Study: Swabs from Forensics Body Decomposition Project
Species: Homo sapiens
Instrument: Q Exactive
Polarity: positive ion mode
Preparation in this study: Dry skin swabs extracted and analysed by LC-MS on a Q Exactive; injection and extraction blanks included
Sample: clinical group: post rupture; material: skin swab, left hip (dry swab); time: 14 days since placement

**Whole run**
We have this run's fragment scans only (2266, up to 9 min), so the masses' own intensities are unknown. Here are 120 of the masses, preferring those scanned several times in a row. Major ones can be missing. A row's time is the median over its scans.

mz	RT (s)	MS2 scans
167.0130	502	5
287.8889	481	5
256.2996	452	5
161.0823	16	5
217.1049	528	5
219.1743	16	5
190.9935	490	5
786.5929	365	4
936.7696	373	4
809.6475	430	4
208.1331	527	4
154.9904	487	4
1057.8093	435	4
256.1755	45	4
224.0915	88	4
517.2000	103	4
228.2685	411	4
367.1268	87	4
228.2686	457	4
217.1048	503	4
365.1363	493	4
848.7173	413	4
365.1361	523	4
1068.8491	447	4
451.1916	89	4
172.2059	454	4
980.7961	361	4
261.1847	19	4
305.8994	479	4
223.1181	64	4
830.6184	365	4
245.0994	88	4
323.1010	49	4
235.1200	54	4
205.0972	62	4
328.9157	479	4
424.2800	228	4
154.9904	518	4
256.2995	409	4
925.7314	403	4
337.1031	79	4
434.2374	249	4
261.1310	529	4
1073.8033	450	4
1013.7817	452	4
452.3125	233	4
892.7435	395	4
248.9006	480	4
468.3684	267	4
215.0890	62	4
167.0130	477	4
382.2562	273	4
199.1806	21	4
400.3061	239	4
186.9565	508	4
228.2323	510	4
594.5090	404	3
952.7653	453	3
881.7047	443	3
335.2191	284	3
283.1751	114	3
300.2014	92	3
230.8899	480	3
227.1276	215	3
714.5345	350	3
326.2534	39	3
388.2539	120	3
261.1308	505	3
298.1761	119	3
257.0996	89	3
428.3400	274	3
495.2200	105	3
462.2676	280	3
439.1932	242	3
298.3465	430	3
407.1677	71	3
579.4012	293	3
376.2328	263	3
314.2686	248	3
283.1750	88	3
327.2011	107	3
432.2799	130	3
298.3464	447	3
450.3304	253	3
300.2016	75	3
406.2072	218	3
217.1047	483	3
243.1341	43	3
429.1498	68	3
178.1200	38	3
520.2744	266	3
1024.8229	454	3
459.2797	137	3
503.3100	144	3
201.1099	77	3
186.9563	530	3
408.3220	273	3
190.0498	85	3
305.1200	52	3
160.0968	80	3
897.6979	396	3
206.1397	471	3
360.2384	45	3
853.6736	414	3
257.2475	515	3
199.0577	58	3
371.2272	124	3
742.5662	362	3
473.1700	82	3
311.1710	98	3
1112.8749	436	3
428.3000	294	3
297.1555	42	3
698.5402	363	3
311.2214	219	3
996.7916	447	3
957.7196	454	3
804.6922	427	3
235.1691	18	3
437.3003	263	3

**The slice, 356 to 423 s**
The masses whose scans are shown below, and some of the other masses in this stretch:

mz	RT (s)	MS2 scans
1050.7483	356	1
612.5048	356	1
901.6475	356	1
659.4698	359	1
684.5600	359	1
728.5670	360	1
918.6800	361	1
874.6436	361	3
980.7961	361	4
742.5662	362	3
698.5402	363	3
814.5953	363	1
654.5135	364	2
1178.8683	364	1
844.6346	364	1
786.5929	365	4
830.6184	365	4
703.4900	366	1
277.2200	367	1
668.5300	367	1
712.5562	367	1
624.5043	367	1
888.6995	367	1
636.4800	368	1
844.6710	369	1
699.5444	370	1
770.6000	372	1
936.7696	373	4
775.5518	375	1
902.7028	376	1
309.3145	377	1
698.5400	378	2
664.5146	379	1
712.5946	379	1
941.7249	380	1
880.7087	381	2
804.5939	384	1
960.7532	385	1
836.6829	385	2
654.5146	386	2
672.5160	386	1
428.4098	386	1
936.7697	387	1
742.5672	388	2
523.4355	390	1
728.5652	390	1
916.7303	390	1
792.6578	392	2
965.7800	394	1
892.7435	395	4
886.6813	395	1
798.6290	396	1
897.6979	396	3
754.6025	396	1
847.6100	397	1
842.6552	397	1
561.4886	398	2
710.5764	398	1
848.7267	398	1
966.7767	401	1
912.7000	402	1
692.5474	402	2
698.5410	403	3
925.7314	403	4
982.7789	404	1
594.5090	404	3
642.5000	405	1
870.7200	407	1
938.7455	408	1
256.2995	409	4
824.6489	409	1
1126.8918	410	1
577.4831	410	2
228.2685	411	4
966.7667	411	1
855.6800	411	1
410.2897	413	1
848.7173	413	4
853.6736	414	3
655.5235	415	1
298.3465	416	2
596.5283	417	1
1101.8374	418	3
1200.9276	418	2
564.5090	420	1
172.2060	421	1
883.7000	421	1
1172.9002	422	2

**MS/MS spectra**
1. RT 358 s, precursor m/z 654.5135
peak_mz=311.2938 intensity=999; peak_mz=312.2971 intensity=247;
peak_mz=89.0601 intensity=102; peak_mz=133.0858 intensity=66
[M+NH4]+ of C34H68O10; probably CCCCCCCCCCCCCCCCCC(=O)OCCOCCOCCOCCOCCOCCOCCOCCO or a near isomer. Confidence 0.74. Likely class: Fatty Acyls.
Peak formulas, by exact mass:
- 311.2938 C20H39O2+

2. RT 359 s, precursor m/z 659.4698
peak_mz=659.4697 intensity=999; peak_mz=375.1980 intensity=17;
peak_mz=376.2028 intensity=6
Appears at about the same time as scan 1, and the two masses fit one molecule, C34H68O10, as [M+NH4]+ there and [M+Na]+ here. [M+Na]+ of C34H68O10; a weak lead is CCCCCCCCCCCCCCCCCC(=O)OCCOCCOCCOCCOCCOCCOCCOCCO or something close to it. Confidence 0.51.
Peak formulas, by exact mass:
- 375.1980 C16H32NaO8+
- 659.4697 C34H68NaO10+ precursor
Structure candidates for C34H68O10 [M+Na]+, most likely first:
- CCCCCCCCCCCCCCCCCC(=O)OCCOCCOCCOCCOCCOCCOCCOCCO: 41%
- CC(C)CCCCCCCCCCCCCCC(=O)OCCOCCOCCOCCOCCOCCOCCOCCO: 5%
- CCCCCCCCCCCCCCCC(=O)OCCOCCOCCOCCOCCOCCOCCOCCOCC: 4%
- not listed: 50%

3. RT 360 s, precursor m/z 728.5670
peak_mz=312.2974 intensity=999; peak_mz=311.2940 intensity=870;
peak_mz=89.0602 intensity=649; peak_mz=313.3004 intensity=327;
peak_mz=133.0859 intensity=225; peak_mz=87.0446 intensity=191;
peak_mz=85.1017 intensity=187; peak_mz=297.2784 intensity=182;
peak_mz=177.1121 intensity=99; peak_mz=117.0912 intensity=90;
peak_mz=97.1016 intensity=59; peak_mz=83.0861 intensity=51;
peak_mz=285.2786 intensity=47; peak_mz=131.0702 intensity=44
Fragments with one fitting formula: 97.1016 C7H13+, 89.0602 C4H9O2+, 87.0446 C4H7O2+, 85.1017 C6H13+, 83.0861 C6H11+. Often a marker: 89.0602 (polyethylene glycol unit); isomers are possible.

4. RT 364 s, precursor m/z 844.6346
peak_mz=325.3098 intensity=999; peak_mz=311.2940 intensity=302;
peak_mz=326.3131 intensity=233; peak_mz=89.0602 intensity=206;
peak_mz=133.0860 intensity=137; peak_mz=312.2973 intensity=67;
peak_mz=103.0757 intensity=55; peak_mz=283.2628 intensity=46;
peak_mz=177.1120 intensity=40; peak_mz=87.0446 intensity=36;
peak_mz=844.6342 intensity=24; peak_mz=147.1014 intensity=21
Likely formula C43H86O14 ([M+NH4]+, ion C43H90NO14+). Confidence 0.94.
Peak formulas, by exact mass:
- 89.0602 C4H9O2+
- 103.0757 C5H11O2+
- 177.1120 C8H17O4+
- 283.2628 C18H35O2+
- 311.2940 C20H39O2+
- 325.3098 C21H41O2+
- 844.6342 C43H90NO14+ precursor

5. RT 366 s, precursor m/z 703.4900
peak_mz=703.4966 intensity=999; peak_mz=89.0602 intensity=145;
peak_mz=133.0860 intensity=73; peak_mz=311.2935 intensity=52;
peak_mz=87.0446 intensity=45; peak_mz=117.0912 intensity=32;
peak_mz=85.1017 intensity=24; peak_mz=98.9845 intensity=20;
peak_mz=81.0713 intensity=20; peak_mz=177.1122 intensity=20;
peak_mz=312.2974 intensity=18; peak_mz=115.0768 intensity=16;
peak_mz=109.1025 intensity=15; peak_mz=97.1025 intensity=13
Fragments with one fitting formula: 89.0602 C4H9O2+, 87.0446 C4H7O2+, 85.1017 C6H13+. Often a marker: 89.0602 (polyethylene glycol unit); isomers are possible. Candidate ion formulas, none certain: C40H67N2O8+ 0.11.

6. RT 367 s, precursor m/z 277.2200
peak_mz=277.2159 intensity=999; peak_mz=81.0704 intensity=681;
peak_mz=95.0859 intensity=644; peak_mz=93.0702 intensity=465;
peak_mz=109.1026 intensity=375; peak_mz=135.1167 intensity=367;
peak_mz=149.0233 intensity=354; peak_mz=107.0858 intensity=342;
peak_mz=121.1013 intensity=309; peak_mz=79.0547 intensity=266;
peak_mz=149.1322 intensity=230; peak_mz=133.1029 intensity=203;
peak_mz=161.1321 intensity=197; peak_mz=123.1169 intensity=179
No annotation.

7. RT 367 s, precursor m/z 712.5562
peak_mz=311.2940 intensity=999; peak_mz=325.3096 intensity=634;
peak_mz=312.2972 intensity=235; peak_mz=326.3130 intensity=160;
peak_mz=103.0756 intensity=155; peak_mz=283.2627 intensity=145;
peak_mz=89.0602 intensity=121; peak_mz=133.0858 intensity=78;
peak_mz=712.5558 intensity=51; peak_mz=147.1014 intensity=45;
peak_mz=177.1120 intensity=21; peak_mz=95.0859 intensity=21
Likely formula C37H74O11 ([M+NH4]+, ion C37H78NO11+). Confidence 0.98.
Peak formulas, by exact mass:
- 103.0756 C5H11O2+
- 147.1014 C7H15O3+
- 283.2627 C18H35O2+
- 311.2940 C20H39O2+
- 325.3096 C21H41O2+
- 712.5558 C37H78NO11+ precursor
Structure candidates for C37H74O11 [M+NH4]+, most likely first:
- CCCCCCCCCCCCCCCCCC(=O)OCCOCCOCCOCCOCCOCCOCCOCCOCCOC: 24%
- CCCCCCCCCCCCCCCCCCC(=O)OCCOCCOCCOCCOCCOCCOCCOCCOCCO: 5%
- not listed: 71%

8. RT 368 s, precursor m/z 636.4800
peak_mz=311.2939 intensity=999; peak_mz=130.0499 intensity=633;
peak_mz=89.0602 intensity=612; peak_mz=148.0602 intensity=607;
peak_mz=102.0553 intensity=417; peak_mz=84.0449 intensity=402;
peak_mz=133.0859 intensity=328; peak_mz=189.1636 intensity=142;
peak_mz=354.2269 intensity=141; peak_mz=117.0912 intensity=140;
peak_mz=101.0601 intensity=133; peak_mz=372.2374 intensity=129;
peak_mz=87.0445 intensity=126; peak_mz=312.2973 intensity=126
Fragments with one fitting formula: 130.0499 C5H8NO3+, 102.0553 C4H8NO2+, 101.0601 C5H9O2+, 89.0602 C4H9O2+, 87.0445 C4H7O2+, 84.0449 C4H6NO+. Often a marker: 89.0602 (polyethylene glycol unit), 84.0449 (glutamate or glutamine fragment); isomers are possible.

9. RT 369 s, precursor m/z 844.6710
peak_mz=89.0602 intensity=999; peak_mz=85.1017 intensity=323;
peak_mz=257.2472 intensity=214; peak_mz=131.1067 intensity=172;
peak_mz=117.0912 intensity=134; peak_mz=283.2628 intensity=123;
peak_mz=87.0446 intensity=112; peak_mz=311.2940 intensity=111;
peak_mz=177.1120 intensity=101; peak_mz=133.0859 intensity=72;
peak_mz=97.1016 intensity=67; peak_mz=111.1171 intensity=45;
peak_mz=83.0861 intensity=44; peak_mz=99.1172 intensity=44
Likely formula C44H90O13 ([M+NH4]+, ion C44H94NO13+). Confidence 0.92. Likely class: Organooxygen compounds.
Peak formulas, by exact mass:
- 83.0861 C6H11+
- 85.1017 C6H13+
- 87.0446 C4H7O2+
- 97.1016 C7H13+
- 99.1172 C7H15+
- 111.1171 C8H15+
- 117.0912 C6H13O2+
- 131.1067 C7H15O2+
- 257.2472 C16H33O2+
- 283.2628 C18H35O2+
- 311.2940 C20H39O2+
Structure candidates for C44H90O13 [M+NH4]+, most likely first:
- CCCCCCCCCCCCCCOCC(C)OCC(C)OCC(C)OCC(C)OCC(C)OCC(C)OCCOCCOCCOCCOCCOCCO: 11%
- not listed: 89%

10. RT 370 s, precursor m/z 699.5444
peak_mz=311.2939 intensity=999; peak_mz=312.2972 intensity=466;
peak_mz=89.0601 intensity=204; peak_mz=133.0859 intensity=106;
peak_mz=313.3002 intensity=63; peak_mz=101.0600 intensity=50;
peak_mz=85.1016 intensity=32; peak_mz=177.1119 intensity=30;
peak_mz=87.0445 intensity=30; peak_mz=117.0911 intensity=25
[M+NH4]+ of C36H72O11; a weak lead is CCCCCCCCCCCCCCCCCC(=O)OCCOCCOCCOCCOCCOCCOCCOCCOCCO or something close to it. What was isolated is the M+1 isotope of that ion. Confidence 0.58.

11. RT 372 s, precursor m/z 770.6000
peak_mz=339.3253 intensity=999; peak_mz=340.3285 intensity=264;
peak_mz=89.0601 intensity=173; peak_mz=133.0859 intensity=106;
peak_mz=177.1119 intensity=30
Likely formula C40H80O12 ([M+NH4]+, ion C40H84NO12+). Confidence 0.85.
Peak formulas, by exact mass:
- 89.0601 C4H9O2+
- 339.3253 C22H43O2+
Structure candidates for C40H80O12 [M+NH4]+, most likely first:
- CCCCCCCCCCCCCCCCCCCC(=O)OCCOCCOCCOCCOCCOCCOCCOCCOCCOCCO (in silico): 14%
- CCCCCCCCC=CCCCCCCCCOCCOCCOCCOCCOCCOCCOCCOCCOCCOCCOCCO (in silico): 3%
- not listed: 83%

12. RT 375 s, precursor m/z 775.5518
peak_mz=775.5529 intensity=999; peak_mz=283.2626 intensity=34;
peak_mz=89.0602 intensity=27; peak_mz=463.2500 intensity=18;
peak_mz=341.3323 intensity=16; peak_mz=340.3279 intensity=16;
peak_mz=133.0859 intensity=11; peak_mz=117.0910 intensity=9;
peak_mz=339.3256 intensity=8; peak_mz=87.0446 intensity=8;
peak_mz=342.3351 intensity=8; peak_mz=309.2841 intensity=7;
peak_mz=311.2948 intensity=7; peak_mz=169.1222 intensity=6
Appears at about the same time as scan 11, and the two masses fit one molecule, C40H80O12, as [M+NH4]+ there and [M+Na]+ here. That would make the ion C40H80NaO12+.
Peak formulas, by exact mass:
- 87.0446 C4H7O2+
- 89.0602 C4H9O2+
- 117.0910 C6H13O2+
- 169.1222 C10H17O2+
- 283.2626 C18H35O2+
- 311.2948 C20H39O2+
- 339.3256 C22H43O2+
- 463.2500 C20H40NaO10+
- 775.5529 C40H80NaO12+ precursor

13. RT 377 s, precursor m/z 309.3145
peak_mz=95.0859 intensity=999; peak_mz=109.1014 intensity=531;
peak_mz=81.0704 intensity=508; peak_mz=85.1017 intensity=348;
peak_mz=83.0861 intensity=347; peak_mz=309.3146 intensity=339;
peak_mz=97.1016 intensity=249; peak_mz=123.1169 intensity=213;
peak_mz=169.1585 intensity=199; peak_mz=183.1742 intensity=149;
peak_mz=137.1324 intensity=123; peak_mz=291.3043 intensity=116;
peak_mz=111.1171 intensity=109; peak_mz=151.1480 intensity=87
Ion formula C21H41O+; adduct and structure open. Confidence 0.99.
Peak formulas, by exact mass:
- 81.0704 C6H9+
- 83.0861 C6H11+
- 85.1017 C6H13+
- 95.0859 C7H11+
- 97.1016 C7H13+
- 109.1014 C8H13+
- 111.1171 C8H15+ (loss of C13H26O)
- 123.1169 C9H15+ (loss of C12H26O)
- 137.1324 C10H17+ (loss of C11H24O)
- 151.1480 C11H19+ (loss of C10H22O)
- 169.1585 C11H21O+ (loss of C10H20)
- 183.1742 C12H23O+ (loss of C9H18)
- 291.3043 C21H39+ (loss of H2O)
- 309.3146 C21H41O+ precursor

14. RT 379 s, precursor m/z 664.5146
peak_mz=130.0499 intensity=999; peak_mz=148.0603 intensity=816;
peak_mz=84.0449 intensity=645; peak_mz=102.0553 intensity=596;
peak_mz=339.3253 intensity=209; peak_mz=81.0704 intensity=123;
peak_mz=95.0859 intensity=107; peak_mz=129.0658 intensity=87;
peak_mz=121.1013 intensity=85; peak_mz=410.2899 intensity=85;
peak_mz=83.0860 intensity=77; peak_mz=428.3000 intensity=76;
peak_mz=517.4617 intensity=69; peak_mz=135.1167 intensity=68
Fragments with one fitting formula: 135.1167 C10H15+, 130.0499 C5H8NO3+, 129.0658 C5H9N2O2+, 121.1013 C9H13+, 102.0553 C4H8NO2+, 95.0859 C7H11+, 84.0449 C4H6NO+, 83.0860 C6H11+, 81.0704 C6H9+. Often a marker: 84.0449 (glutamate or glutamine fragment); isomers are possible.

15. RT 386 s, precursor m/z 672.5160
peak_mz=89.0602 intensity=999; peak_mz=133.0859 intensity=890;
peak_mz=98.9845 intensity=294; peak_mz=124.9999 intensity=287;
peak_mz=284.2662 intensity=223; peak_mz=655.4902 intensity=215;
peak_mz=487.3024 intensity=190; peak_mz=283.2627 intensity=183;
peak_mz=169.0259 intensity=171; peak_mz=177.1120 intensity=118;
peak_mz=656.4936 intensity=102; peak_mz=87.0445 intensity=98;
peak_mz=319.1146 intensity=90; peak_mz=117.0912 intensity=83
Ion formula probably C34H72NO11+. What was isolated is the M+2 isotope of that ion. Confidence 0.73.

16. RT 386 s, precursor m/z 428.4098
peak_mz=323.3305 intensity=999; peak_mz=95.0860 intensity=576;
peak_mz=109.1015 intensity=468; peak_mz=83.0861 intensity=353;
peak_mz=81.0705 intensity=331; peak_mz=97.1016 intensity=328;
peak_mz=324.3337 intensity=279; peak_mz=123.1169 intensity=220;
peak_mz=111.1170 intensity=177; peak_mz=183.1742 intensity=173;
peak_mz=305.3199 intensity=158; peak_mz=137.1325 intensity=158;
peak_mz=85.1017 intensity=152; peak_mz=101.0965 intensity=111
Ion formula probably C26H54NO3+. Confidence 0.88.
Peak formulas, by exact mass:
- 81.0705 C6H9+
- 83.0861 C6H11+
- 85.1017 C6H13+
- 95.0860 C7H11+
- 97.1016 C7H13+
- 101.0965 C6H13O+
- 109.1015 C8H13+
- 111.1170 C8H15+
- 123.1169 C9H15+
- 137.1325 C10H17+
- 183.1742 C12H23O+
- 323.3305 C22H43O+ (loss of C4H11NO2)

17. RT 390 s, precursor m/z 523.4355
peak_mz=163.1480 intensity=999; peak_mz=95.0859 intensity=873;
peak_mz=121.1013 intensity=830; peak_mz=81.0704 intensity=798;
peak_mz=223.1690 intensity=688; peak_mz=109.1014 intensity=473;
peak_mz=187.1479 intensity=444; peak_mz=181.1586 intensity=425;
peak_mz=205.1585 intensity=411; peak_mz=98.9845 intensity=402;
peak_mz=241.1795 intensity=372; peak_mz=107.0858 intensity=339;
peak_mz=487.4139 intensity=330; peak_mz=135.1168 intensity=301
Likely formula C32H58O5 ([M+H]+, ion C32H59O5+). Confidence 0.80.
Peak formulas, by exact mass:
- 81.0704 C6H9+
- 95.0859 C7H11+
- 107.0858 C8H11+
- 109.1014 C8H13+
- 121.1013 C9H13+
- 135.1168 C10H15+
- 163.1480 C12H19+
- 181.1586 C12H21O+
- 187.1479 C14H19+
- 205.1585 C14H21O+
- 223.1690 C14H23O2+
- 241.1795 C14H25O3+
- 487.4139 C32H55O3+ (loss of 2 H2O)

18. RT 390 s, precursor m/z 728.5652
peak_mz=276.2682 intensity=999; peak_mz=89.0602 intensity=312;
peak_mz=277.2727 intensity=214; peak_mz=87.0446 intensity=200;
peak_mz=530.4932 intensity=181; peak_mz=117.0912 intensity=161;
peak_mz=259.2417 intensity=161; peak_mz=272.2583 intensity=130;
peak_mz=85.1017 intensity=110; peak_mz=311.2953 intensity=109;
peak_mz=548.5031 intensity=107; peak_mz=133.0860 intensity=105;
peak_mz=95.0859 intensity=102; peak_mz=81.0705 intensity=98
Likely formula C41H77NO9 ([M+H]+, ion C41H78NO9+). Confidence 0.75.
Peak formulas, by exact mass:
- 81.0705 C6H9+
- 85.1017 C6H13+
- 87.0446 C4H7O2+
- 95.0859 C7H11+
- 117.0912 C6H13O2+
- 259.2417 C19H31+
- 272.2583 C16H34NO2+
- 276.2682 C19H34N+
- 311.2953 C20H39O2+
- 530.4932 C35H64NO2+ (loss of C6H14O7)
- 548.5031 C35H66NO3+ (loss of C6H12O6)

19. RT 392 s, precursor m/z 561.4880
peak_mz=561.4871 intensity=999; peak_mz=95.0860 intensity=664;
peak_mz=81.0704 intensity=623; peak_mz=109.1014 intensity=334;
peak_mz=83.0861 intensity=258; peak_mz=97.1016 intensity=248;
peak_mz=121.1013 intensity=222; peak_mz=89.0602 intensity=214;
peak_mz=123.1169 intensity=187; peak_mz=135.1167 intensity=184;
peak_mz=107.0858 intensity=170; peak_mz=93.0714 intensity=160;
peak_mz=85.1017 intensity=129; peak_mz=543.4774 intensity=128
Ion formula C36H65O4+; adduct and structure open. Confidence 1.00. Likely class: Fatty Acyls.
Peak formulas, by exact mass:
- 81.0704 C6H9+
- 83.0861 C6H11+
- 85.1017 C6H13+
- 95.0860 C7H11+
- 97.1016 C7H13+
- 107.0858 C8H11+
- 109.1014 C8H13+
- 121.1013 C9H13+
- 123.1169 C9H15+
- 135.1167 C10H15+
- 543.4774 C36H63O3+ (loss of H2O)
- 561.4871 C36H65O4+ precursor

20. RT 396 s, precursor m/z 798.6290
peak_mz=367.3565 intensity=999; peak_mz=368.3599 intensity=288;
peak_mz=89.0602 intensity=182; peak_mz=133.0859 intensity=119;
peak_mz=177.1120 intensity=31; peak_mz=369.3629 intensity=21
Likely formula C42H84O12 ([M+NH4]+, ion C42H88NO12+). Confidence 0.95. Likely class: Fatty Acyls.
Peak formulas, by exact mass:
- 367.3565 C24H47O2+
Structure candidates for C42H84O12 [M+NH4]+, most likely first:
- CCCCCCCCCCCCCCCCCCCCCC(=O)OCCOCCOCCOCCOCCOCCOCCOCCOCCOCCO (in silico): 20%
- not listed: 80%

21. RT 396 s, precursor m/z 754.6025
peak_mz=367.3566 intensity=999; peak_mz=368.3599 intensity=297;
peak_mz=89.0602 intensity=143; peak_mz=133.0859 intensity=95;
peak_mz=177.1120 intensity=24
Likely formula C40H80O11 ([M+NH4]+, ion C40H84NO11+). Confidence 0.96.
Peak formulas, by exact mass:
- 367.3566 C24H47O2+
Structure candidates for C40H80O11 [M+NH4]+, most likely first:
- CCCCCCCCCCCCCCCCCCCCCC(=O)OCCOCCOCCOCCOCCOCCOCCOCCOCCO (in silico): 20%
- not listed: 80%

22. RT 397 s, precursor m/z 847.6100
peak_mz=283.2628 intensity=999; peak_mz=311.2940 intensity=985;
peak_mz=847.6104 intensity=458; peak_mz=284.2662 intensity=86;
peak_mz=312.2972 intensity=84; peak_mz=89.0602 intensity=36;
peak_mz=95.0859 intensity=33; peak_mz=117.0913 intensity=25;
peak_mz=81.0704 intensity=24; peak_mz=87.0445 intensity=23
Ion formula probably C44H88NaO13+. This ion alone may not settle the call. Confidence 0.69.
Peak formulas, by exact mass:
- 283.2628 C18H35O2+
- 311.2940 C20H39O2+
- 847.6104 C44H88NaO13+ precursor

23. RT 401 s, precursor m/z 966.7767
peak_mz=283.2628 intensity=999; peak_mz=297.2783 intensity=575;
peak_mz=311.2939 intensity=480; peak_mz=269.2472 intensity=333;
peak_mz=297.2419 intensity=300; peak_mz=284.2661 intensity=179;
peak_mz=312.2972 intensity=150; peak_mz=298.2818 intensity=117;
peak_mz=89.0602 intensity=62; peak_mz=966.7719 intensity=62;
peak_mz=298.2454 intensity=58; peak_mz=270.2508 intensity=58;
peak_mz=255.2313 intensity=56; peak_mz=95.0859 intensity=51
Fragments with one fitting formula: 95.0859 C7H11+, 89.0602 C4H9O2+.

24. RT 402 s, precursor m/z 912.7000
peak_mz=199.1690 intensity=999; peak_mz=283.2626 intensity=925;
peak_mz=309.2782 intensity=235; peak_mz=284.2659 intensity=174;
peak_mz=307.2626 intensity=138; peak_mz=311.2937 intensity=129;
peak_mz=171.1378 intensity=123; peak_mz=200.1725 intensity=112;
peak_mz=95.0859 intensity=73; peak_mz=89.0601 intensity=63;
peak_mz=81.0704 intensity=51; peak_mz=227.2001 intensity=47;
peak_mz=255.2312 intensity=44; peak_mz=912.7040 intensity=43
Fragments with one fitting formula: 95.0859 C7H11+, 89.0601 C4H9O2+, 81.0704 C6H9+.

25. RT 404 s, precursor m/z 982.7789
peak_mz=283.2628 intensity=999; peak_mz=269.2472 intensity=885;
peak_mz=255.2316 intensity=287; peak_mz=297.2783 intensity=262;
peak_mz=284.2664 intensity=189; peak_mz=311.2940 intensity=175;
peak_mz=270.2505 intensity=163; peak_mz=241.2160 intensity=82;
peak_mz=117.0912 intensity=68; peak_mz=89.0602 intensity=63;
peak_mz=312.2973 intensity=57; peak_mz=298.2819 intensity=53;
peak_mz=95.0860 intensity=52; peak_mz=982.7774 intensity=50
Fragments with one fitting formula: 95.0860 C7H11+, 89.0602 C4H9O2+.

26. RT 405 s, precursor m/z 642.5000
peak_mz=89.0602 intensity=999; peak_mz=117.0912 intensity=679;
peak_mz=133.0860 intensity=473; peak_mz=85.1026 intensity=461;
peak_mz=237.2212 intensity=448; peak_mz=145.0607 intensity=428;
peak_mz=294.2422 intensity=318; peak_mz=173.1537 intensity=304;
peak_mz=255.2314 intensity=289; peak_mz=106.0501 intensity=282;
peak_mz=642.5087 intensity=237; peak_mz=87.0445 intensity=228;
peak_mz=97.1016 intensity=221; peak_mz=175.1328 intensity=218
Fragments with one fitting formula: 145.0607 C5H9N2O3+, 106.0501 C3H8NO3+, 97.1016 C7H13+, 89.0602 C4H9O2+, 87.0445 C4H7O2+. Often a marker: 89.0602 (polyethylene glycol unit); isomers are possible.

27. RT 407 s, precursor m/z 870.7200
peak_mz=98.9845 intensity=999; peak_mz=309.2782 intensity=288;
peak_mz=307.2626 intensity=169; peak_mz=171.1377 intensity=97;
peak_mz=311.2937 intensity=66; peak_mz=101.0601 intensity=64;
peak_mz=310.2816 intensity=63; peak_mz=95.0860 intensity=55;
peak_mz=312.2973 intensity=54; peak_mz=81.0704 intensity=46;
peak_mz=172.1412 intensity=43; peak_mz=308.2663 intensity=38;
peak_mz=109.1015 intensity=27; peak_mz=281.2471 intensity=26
Fragments with one fitting formula: 101.0601 C5H9O2+, 95.0860 C7H11+.

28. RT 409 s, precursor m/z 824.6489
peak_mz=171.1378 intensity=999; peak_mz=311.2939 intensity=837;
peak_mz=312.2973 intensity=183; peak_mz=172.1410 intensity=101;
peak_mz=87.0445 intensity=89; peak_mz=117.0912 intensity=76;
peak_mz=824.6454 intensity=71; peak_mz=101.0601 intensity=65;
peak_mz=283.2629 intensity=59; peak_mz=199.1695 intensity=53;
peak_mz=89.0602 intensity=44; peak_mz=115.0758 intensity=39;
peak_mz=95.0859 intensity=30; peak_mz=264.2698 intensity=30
Fragments with one fitting formula: 101.0601 C5H9O2+, 87.0445 C4H7O2+.

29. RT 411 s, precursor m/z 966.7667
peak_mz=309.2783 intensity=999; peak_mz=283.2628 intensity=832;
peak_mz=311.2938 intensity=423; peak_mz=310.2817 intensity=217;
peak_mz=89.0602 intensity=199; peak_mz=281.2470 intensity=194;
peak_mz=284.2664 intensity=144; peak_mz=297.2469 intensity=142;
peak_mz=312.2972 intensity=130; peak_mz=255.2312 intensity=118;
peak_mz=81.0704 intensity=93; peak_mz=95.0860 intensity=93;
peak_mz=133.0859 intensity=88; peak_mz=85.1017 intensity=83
Fragments with one fitting formula: 95.0860 C7H11+, 89.0602 C4H9O2+, 85.1017 C6H13+, 81.0704 C6H9+. Often a marker: 89.0602 (polyethylene glycol unit); isomers are possible.

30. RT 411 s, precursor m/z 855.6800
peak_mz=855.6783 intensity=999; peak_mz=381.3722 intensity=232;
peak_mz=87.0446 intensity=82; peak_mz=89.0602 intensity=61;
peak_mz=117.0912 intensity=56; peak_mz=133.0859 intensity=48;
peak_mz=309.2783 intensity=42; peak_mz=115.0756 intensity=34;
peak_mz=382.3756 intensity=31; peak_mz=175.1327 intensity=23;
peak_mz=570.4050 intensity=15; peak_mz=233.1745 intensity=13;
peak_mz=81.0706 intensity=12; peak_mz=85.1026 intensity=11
Ion formula probably C48H94NaO10+. What was isolated is the M+2 isotope of that ion. Confidence 0.65.

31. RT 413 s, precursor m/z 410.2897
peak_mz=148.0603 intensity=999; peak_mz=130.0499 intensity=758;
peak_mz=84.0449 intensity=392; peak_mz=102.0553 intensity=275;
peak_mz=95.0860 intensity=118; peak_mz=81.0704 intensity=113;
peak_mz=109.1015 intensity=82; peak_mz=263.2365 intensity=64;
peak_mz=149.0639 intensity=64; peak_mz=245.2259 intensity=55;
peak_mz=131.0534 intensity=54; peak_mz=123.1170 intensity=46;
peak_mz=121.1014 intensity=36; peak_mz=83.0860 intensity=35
Likely formula C23H39NO5 ([M+H]+, ion C23H40NO5+). Confidence 0.98.
Peak formulas, by exact mass:
- 81.0704 C6H9+
- 84.0449 C4H6NO+
- 95.0860 C7H11+
- 102.0553 C4H8NO2+
- 109.1015 C8H13+
- 123.1170 C9H15+
- 130.0499 C5H8NO3+
- 148.0603 C5H10NO4+
- 245.2259 C18H29+ (loss of C5H11NO5)
- 263.2365 C18H31O+ (loss of C5H9NO4)

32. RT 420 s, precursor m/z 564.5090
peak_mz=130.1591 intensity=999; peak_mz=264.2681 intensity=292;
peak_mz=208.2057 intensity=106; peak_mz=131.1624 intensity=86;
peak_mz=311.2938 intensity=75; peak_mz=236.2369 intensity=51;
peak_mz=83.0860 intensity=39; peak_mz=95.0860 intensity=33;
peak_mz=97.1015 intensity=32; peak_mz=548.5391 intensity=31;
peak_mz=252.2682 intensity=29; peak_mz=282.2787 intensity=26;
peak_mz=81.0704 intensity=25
Fragments with one fitting formula: 130.1591 C8H20N+. Candidate ion formulas, none certain: C34H66N3O3+ 0.25; C32H71NO4P+ 0.16.

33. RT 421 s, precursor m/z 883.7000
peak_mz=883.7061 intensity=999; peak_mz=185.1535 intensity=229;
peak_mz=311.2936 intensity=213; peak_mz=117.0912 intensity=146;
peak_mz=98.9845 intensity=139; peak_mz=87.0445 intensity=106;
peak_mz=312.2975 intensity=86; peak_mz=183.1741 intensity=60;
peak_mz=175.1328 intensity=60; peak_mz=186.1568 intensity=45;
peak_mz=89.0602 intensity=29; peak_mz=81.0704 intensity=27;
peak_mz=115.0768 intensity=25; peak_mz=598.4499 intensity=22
Fragments with one fitting formula: 89.0602 C4H9O2+, 87.0445 C4H7O2+, 81.0704 C6H9+.

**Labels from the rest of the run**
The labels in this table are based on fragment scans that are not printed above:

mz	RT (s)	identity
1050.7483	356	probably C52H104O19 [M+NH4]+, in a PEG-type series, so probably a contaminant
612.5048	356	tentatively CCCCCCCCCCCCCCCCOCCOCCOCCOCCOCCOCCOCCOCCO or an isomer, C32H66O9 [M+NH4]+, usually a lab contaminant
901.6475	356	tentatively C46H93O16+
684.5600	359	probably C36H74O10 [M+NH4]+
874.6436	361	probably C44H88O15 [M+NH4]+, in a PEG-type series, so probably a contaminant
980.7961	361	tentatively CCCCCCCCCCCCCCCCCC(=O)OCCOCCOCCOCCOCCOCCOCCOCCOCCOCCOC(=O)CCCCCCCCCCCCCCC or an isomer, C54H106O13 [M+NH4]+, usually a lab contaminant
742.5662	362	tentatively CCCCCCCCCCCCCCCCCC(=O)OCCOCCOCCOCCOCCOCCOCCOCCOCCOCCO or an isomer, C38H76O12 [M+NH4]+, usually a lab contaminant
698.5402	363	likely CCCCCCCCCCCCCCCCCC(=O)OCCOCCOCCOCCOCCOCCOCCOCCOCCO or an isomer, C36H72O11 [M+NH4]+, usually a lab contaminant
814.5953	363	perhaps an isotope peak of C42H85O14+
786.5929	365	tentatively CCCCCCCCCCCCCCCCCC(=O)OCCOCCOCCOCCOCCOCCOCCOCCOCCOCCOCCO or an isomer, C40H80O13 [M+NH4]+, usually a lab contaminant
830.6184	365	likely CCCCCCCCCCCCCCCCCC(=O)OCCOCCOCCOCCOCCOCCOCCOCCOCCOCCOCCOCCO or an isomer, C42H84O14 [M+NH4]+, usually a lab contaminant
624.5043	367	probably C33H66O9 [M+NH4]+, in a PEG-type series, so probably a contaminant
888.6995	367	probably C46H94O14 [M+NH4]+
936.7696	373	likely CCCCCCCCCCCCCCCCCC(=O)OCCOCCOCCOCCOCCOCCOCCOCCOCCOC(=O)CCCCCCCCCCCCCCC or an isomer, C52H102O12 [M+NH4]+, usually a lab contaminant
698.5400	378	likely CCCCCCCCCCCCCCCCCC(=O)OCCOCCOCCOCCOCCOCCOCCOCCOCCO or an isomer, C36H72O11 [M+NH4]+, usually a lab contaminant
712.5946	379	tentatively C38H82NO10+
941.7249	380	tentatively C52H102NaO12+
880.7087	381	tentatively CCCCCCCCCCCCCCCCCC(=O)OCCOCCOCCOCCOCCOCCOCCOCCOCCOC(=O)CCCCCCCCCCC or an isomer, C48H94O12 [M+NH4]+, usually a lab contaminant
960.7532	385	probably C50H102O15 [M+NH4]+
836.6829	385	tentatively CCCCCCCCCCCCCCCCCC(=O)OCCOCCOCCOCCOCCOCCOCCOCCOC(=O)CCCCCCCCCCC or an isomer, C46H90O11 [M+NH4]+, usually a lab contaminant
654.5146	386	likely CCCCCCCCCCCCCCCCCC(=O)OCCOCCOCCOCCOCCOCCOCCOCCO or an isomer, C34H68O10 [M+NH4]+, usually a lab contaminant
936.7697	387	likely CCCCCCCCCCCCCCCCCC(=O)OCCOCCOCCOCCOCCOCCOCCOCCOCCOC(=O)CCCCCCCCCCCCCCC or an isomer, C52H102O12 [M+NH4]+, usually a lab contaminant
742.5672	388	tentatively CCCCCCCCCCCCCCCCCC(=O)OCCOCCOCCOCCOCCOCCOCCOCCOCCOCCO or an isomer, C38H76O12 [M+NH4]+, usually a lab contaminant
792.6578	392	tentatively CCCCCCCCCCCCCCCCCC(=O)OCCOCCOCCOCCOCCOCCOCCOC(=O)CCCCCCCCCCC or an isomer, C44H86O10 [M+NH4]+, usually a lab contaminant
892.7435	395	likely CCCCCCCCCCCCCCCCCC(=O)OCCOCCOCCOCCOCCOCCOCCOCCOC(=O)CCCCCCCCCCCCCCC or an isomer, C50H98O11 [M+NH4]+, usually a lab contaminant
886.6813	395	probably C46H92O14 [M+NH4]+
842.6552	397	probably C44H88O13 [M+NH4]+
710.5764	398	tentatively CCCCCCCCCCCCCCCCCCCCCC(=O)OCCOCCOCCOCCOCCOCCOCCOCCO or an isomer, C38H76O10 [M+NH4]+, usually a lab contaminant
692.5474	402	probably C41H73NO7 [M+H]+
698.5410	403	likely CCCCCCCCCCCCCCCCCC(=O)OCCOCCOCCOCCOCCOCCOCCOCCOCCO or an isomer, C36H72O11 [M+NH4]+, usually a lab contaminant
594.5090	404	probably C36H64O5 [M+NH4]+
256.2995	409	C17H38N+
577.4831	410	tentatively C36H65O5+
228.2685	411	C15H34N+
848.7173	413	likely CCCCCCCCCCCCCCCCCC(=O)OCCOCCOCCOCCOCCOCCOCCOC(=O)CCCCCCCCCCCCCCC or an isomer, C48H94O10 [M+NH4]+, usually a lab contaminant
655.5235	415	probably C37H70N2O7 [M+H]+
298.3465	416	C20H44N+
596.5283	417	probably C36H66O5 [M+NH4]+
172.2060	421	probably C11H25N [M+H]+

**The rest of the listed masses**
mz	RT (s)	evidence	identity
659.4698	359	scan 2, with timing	probably [M+Na]+ of the molecule that gives 654.5135 (C34H68O10), usually a lab contaminant
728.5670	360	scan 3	unassigned
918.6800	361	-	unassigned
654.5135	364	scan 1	likely CCCCCCCCCCCCCCCCCC(=O)OCCOCCOCCOCCOCCOCCOCCOCCO or an isomer, C34H68O10 [M+NH4]+, usually a lab contaminant
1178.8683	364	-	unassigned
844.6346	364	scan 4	probably C43H86O14 [M+NH4]+, in a PEG-type series, so probably a contaminant
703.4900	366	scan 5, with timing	probably [M+Na]+ of the molecule that gives 698.5402 (C36H72O11), usually a lab contaminant
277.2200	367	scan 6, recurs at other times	unassigned (perhaps background, or a peak's tail)
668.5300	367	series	probably an ethoxylated polymer, in a series 44.026 Da apart in neutral mass
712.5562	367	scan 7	probably C37H74O11 [M+NH4]+, in a PEG-type series, so probably a contaminant
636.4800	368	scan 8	unassigned
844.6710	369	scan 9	probably C44H90O13 [M+NH4]+
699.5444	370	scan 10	perhaps an isotope peak of C36H76NO11+
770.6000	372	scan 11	probably C40H80O12 [M+NH4]+, in a PEG-type series, so probably a contaminant
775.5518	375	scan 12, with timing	probably [M+Na]+ of the molecule that gives 770.6000 (C40H80O12), in a PEG-type series, so probably a contaminant
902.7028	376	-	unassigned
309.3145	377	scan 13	C21H41O+
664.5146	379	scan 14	unassigned
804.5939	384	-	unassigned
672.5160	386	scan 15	perhaps an isotope peak of C34H72NO11+
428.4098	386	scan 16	tentatively C26H54NO3+
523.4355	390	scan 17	probably C32H58O5 [M+H]+
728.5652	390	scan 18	probably C41H77NO9 [M+H]+
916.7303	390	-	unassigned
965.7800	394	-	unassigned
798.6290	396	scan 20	probably C42H84O12 [M+NH4]+
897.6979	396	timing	probably [M+Na]+ of the molecule that gives 892.7435 (C50H98O11), usually a lab contaminant
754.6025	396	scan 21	probably C40H80O11 [M+NH4]+
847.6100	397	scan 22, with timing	probably [M+Na]+ of the molecule that gives 842.6552 (C44H88O13)
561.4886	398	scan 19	C36H65O4+
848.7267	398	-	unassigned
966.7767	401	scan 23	unassigned
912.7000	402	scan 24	unassigned
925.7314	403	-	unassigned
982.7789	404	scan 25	unassigned
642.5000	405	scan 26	unassigned
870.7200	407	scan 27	unassigned
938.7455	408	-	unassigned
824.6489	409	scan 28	unassigned
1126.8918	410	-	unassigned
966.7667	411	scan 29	unassigned
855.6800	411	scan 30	perhaps an isotope peak of C48H94NaO10+
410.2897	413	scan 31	probably C23H39NO5 [M+H]+
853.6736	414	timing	probably [M+Na]+ of the molecule that gives 848.7173 (C48H94O10), usually a lab contaminant
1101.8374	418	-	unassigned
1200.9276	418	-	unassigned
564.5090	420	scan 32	unassigned
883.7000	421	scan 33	unassigned
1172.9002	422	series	probably an ethoxylated polymer, in a series 44.026 Da apart in neutral mass

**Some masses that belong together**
- At 363 s, 2 masses probably come from one molecule, likely CCCCCCCCCCCCCCCCCC(=O)OCCOCCOCCOCCOCCOCCOCCOCCOCCO or an isomer (C36H72O11), usually a lab contaminant: 698.5402 [M+NH4]+ and 703.4900 [M+Na]+.
- At 364 s, 2 masses probably come from one molecule, likely CCCCCCCCCCCCCCCCCC(=O)OCCOCCOCCOCCOCCOCCOCCOCCO or an isomer (C34H68O10), usually a lab contaminant: 654.5135 [M+NH4]+ and 659.4698 [M+Na]+.
- At 372 s, 2 masses probably come from one molecule, C40H80O12, in a PEG-type series, so probably a contaminant: 770.6000 [M+NH4]+ and 775.5518 [M+Na]+.
- At 395 s, 2 masses probably come from one molecule, likely CCCCCCCCCCCCCCCCCC(=O)OCCOCCOCCOCCOCCOCCOCCOCCOC(=O)CCCCCCCCCCCCCCC or an isomer (C50H98O11), usually a lab contaminant: 892.7435 [M+NH4]+ and 897.6979 [M+Na]+.
- At 397 s, 2 masses probably come from one molecule, C44H88O13: 842.6552 [M+NH4]+ and 847.6100 [M+Na]+.
- At 413 s, 2 masses probably come from one molecule, likely CCCCCCCCCCCCCCCCCC(=O)OCCOCCOCCOCCOCCOCCOCCOC(=O)CCCCCCCCCCCCCCC or an isomer (C48H94O10), usually a lab contaminant: 848.7173 [M+NH4]+ and 853.6736 [M+Na]+.